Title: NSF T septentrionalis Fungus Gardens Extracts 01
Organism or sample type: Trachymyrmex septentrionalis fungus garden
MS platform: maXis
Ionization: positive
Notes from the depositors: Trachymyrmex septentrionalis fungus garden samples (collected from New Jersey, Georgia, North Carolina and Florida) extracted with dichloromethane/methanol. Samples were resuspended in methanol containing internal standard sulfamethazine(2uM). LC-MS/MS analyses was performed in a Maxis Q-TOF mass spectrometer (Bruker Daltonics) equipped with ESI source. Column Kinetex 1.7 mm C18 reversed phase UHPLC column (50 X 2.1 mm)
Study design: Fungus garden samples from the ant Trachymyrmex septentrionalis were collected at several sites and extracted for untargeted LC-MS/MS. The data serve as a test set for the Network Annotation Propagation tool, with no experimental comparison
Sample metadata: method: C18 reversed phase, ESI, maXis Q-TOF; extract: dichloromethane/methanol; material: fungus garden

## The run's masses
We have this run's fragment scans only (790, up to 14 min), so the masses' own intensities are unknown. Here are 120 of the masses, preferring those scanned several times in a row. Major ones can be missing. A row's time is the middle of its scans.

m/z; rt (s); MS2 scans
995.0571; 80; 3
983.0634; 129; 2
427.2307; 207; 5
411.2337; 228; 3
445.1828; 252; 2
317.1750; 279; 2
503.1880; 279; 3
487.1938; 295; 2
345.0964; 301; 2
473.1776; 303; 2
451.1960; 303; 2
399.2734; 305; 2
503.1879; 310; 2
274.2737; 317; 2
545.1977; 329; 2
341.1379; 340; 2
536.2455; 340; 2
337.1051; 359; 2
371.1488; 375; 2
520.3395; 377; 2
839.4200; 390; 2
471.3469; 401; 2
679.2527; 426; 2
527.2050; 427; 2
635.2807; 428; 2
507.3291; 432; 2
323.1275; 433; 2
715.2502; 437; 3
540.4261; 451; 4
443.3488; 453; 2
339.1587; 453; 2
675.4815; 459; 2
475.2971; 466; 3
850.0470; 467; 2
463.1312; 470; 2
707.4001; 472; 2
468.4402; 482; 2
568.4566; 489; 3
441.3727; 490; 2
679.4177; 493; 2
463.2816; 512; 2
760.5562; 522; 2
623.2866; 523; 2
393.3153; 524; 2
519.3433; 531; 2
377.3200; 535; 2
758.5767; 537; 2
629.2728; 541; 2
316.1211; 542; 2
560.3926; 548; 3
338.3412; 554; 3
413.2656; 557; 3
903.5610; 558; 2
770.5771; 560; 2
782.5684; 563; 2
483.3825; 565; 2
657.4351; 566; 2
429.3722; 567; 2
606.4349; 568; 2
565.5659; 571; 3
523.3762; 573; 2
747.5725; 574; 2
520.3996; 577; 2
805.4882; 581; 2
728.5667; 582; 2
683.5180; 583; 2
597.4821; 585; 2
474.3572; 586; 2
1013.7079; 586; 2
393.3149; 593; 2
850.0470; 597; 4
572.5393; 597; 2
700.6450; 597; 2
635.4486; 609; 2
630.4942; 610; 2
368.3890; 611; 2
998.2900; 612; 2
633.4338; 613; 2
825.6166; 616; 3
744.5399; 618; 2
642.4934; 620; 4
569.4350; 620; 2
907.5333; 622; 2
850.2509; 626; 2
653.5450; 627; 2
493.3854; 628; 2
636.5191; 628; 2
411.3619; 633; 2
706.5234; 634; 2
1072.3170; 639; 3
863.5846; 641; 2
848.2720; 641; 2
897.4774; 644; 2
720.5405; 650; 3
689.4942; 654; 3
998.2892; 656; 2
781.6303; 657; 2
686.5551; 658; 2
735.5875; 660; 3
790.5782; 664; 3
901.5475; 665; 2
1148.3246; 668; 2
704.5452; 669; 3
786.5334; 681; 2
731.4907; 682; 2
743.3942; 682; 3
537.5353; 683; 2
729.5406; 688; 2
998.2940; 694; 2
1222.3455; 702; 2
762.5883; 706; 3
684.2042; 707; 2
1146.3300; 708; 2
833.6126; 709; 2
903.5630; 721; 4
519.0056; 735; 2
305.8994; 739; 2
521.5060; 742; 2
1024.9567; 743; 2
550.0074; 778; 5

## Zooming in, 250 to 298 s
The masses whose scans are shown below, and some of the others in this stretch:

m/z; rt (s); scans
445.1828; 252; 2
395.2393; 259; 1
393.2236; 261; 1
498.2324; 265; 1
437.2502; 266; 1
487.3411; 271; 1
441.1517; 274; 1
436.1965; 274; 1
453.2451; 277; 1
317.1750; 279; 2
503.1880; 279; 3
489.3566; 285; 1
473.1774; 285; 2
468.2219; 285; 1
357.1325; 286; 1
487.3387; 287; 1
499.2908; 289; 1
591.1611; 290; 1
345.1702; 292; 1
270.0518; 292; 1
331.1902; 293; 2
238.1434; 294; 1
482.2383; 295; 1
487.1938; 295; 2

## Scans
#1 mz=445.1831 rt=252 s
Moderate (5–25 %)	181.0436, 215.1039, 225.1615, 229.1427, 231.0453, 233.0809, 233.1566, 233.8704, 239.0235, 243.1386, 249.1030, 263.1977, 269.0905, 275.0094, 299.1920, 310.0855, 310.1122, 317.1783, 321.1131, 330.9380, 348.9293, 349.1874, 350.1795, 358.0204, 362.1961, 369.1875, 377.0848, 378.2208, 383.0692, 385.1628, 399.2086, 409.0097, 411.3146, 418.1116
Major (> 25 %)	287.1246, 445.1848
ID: The ion is C22H30NaO8+.

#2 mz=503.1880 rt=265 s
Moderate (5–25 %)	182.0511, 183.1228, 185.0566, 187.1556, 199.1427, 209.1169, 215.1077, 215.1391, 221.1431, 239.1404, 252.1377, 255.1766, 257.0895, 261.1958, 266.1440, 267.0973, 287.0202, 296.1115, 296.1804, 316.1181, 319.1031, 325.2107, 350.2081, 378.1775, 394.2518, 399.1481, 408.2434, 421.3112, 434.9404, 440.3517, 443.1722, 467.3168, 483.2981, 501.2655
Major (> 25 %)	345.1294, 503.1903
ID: Ion formula probably C24H32NaO10+. Another ion of the same compound would help confirm this.

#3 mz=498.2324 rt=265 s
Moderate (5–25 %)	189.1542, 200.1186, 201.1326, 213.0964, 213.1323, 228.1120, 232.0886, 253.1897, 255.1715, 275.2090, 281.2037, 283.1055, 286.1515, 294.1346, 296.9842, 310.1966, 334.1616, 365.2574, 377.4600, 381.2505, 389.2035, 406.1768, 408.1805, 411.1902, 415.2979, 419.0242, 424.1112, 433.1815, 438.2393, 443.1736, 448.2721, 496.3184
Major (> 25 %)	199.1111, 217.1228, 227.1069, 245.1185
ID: Ion formula probably C24H36NO10+. (p = 0.81). Class: Prenol lipids.
Peak formulas, by exact mass:
  411.1902 C20H29NO8+•
  408.1805 C24H26NO5+
  389.2035 C18H31NO8+•
  381.2505 C21H35NO5+•
  365.2574 C21H35NO4+•
  294.1346 C15H20NO5+
  283.1055 C13H17NO6+•
  245.1185 C18H15N+•
  232.0886 C17H12O+•
  227.1069 C15H15O2+
  217.1228 C14H17O2+
  213.0964 C7H17O7+
  200.1186 C14H16O+•
  199.1111 C14H15O+

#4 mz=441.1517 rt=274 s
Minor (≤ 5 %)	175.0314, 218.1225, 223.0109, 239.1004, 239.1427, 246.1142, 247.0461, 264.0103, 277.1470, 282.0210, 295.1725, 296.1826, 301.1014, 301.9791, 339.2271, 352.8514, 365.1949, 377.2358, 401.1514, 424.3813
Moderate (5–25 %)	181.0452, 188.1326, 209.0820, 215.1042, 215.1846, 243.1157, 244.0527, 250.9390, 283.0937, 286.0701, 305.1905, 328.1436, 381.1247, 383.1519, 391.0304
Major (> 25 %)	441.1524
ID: The ion is C22H26NaO8+. Another ion of the same compound would help confirm this.

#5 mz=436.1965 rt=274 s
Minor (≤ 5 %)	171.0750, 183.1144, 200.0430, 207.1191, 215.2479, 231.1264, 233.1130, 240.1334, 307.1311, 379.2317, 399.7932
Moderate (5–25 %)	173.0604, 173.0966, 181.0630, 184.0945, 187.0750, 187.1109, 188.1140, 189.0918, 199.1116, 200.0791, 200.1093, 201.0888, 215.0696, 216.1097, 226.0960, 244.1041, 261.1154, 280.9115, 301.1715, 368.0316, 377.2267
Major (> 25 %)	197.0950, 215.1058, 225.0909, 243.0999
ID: Likely formula C22H26O8 ([M+NH4]+, ion C22H30NO8+). (p = 0.91). Class: Prenol lipids.
Peak formulas, by exact mass:
  307.1311 C20H19O3+
  225.0909 C15H13O2+
  215.1058 C14H15O2+
  215.0696 C13H11O3+
  199.1116 C14H15O+
  197.0950 C14H13O+
  189.0918 C12H13O2+
  187.1109 C13H15O+
  187.0750 C12H11O2+
  173.0966 C12H13O+
  173.0604 C11H9O2+
Chance of each structure for C22H26O8 [M+NH4]+:
  C=C1C(=O)OC2C1C(OC(=O)C(C)=CCOC(C)=O)CC1(CO1)C1C(O)C=C(C)C21: 19%
  C=C1C(=O)OC2C=C(C)C(OC(C)=O)CC=C(C=O)CC(OC(=O)C(C)=CCO)C12: 7%
  C=C1C(=O)OC2C=C(CO)C=CC3OC3(C)CC(OC(=O)C(C)=CCOC(C)=O)C12: 5%
  other: 69%

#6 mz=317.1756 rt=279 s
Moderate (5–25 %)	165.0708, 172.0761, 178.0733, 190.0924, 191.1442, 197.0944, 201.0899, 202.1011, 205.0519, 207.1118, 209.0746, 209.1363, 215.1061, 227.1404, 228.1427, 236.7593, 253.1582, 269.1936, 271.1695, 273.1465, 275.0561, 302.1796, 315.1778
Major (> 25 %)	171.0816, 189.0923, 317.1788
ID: The ion is C19H25O4+. This scan alone may not settle the call.

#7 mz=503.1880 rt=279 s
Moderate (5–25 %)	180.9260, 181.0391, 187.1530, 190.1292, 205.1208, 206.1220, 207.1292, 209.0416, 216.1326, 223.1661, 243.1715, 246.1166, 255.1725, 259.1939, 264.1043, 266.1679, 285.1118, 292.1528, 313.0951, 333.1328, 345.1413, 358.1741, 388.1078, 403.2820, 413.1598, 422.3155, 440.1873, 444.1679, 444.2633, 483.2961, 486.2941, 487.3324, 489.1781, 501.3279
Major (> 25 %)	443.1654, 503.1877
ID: Ion formula probably C24H32NaO10+. This scan alone may not settle the call.

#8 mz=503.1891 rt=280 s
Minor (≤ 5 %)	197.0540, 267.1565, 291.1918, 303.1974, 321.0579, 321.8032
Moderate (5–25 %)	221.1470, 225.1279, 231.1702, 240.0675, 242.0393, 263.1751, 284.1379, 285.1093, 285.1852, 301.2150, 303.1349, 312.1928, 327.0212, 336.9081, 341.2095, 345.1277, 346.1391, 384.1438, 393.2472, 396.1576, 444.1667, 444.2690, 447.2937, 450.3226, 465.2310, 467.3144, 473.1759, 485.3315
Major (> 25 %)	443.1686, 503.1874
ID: Ion formula probably C24H32NaO10+. (p = 0.54).
Peak formulas, by exact mass:
  503.1874 C24H32NaO10+ (precursor)
  473.1759 C23H30NaO9+ (loss of CH2O)
  321.0579 C13H14NaO8+
  303.1349 C19H20NaO2+
  301.2150 C20H29O2+
  291.1918 C16H28NaO3+
  285.1852 C19H25O2+
  285.1093 C15H18NaO4+
  267.1565 C13H24NaO4+
  225.1279 C16H17O+

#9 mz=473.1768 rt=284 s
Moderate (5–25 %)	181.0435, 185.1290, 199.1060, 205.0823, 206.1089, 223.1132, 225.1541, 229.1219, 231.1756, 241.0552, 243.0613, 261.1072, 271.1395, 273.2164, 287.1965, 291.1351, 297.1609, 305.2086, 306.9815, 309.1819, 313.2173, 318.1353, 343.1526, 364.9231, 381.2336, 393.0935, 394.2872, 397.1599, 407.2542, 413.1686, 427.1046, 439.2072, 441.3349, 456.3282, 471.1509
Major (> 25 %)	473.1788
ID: Ion formula probably C23H30NaO9+. This scan alone may not settle the call.

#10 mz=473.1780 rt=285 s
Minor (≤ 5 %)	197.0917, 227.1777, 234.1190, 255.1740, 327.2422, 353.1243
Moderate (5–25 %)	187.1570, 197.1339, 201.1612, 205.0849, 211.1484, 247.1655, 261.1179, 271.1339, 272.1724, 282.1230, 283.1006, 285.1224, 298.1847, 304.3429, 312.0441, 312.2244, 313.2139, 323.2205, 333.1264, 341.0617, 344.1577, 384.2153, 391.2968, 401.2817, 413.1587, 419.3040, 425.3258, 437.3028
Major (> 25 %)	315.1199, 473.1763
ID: Ion formula probably C23H30NaO9+.

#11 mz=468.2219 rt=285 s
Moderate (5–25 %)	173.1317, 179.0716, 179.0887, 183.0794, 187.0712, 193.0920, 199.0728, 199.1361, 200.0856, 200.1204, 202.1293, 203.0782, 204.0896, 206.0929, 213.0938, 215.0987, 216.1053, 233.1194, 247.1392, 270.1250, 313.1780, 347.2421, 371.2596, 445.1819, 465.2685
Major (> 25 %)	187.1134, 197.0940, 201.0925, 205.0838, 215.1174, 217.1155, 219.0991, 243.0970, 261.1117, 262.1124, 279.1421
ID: Ion formula probably C23H34NO9+. This scan alone may not settle the call.

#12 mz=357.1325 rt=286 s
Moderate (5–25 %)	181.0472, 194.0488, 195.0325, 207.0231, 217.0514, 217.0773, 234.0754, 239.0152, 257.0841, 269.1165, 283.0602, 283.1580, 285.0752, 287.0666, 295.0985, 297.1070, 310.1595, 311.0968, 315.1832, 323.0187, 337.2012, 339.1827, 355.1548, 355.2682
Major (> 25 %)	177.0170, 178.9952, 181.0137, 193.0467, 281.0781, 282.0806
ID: Ion formula probably C20H21O6+. This scan alone may not settle the call. Some main peaks are unassigned, so the spectrum may be mixed.

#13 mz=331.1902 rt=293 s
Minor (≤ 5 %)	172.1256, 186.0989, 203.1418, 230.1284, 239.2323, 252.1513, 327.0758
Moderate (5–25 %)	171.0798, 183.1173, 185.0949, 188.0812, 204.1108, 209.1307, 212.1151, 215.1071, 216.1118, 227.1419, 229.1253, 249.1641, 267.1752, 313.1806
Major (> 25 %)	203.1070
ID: [M+H]+ of C20H26O4; probably 15-Hydroxy-7-oxodehydroabietic acid, CC(C)(O)c1ccc2c(c1)C(=O)CC1C(C)(C(=O)O)CCCC21C or a near isomer. (p = 0.73). Class: Prenol lipids.
Peak formulas, by exact mass:
  313.1806 C20H25O3+ (loss of H2O)
  267.1752 C19H23O+ (loss of CH2O2 + H2O)
  249.1641 C19H21+
  227.1419 C16H19O+
  215.1071 C14H15O2+
  203.1070 C13H15O2+
  183.1173 C14H15+
  171.0798 C12H11O+
Chance of each structure for C20H26O4 [M+H]+:
  15-Hydroxy-7-oxodehydroabietic acid, CC(C)(O)c1ccc2c(c1)C(=O)CC1C(C)(C(=O)O)CCCC21C: 26%
  other: 74%

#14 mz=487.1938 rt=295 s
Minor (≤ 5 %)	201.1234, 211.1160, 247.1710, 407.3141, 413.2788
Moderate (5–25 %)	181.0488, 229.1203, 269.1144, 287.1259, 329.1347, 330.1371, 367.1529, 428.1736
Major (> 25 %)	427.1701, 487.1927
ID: The ion is C24H32NaO9+.

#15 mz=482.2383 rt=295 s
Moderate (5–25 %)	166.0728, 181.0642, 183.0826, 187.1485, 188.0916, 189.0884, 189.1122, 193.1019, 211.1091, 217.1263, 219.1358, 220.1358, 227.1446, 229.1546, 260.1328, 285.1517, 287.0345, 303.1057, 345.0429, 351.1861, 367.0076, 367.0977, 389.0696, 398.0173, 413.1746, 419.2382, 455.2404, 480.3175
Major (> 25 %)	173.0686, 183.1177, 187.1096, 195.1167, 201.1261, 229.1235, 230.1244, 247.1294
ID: The ion is C24H36NO9+. Another ion of the same compound would help confirm this.

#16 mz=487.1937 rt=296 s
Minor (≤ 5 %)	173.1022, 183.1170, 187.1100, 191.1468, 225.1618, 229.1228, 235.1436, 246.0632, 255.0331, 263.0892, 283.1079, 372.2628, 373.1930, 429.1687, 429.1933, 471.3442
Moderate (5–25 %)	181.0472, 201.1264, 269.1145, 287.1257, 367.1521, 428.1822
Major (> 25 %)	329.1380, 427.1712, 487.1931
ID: Likely formula C24H32O9 ([M+Na]+, ion C24H32NaO9+). (p = 0.99). Class: Prenol lipids.
Peak formulas, by exact mass:
  487.1931 C24H32NaO9+ (precursor)
  427.1712 C22H28NaO7+ (loss of C2H4O2)
  329.1380 C19H21O5+
  287.1257 C15H20NaO4+
  269.1145 C15H18NaO3+
  263.0892 C12H16NaO5+
  229.1228 C15H17O2+
  201.1264 C14H17O+
  187.1100 C11H16NaO+
  183.1170 C14H15+
  181.0472 C7H10NaO4+

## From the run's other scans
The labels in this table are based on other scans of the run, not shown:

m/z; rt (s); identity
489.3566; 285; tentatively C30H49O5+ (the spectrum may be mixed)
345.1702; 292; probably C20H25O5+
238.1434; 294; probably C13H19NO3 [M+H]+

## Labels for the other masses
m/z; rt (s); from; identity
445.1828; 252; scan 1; probably C22H30NaO8+
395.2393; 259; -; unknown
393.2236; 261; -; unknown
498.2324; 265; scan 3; tentatively C24H36NO10+
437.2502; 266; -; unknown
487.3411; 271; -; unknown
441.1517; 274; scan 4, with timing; probably [M+Na]+ of the molecule that gives 436.1965 (C22H26O8)
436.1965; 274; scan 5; probably C22H26O8 [M+NH4]+
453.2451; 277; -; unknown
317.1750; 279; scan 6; probably C19H25O4+
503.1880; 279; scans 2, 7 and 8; tentatively C24H32NaO10+
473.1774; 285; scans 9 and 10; tentatively C23H30NaO9+
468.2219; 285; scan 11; tentatively C23H34NO9+
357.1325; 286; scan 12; tentatively C20H21O6+ (the spectrum may be mixed)
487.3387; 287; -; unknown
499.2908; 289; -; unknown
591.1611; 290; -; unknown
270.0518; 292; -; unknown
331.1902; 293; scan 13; likely 15-Hydroxy-7-oxodehydroabietic acid or an isomer, C20H26O4 [M+H]+
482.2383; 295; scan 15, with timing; probably [M+NH4]+ of the molecule that gives 487.1938 (C24H32O9)
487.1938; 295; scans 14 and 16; probably C24H32O9 [M+Na]+

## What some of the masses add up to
- At 274 s, 2 masses probably come from one molecule, C22H26O8: 436.1965 [M+NH4]+ and 441.1517 [M+Na]+.
- At 295 s, 2 masses probably come from one molecule, C24H32O9: 487.1938 [M+Na]+ and 482.2383 [M+NH4]+.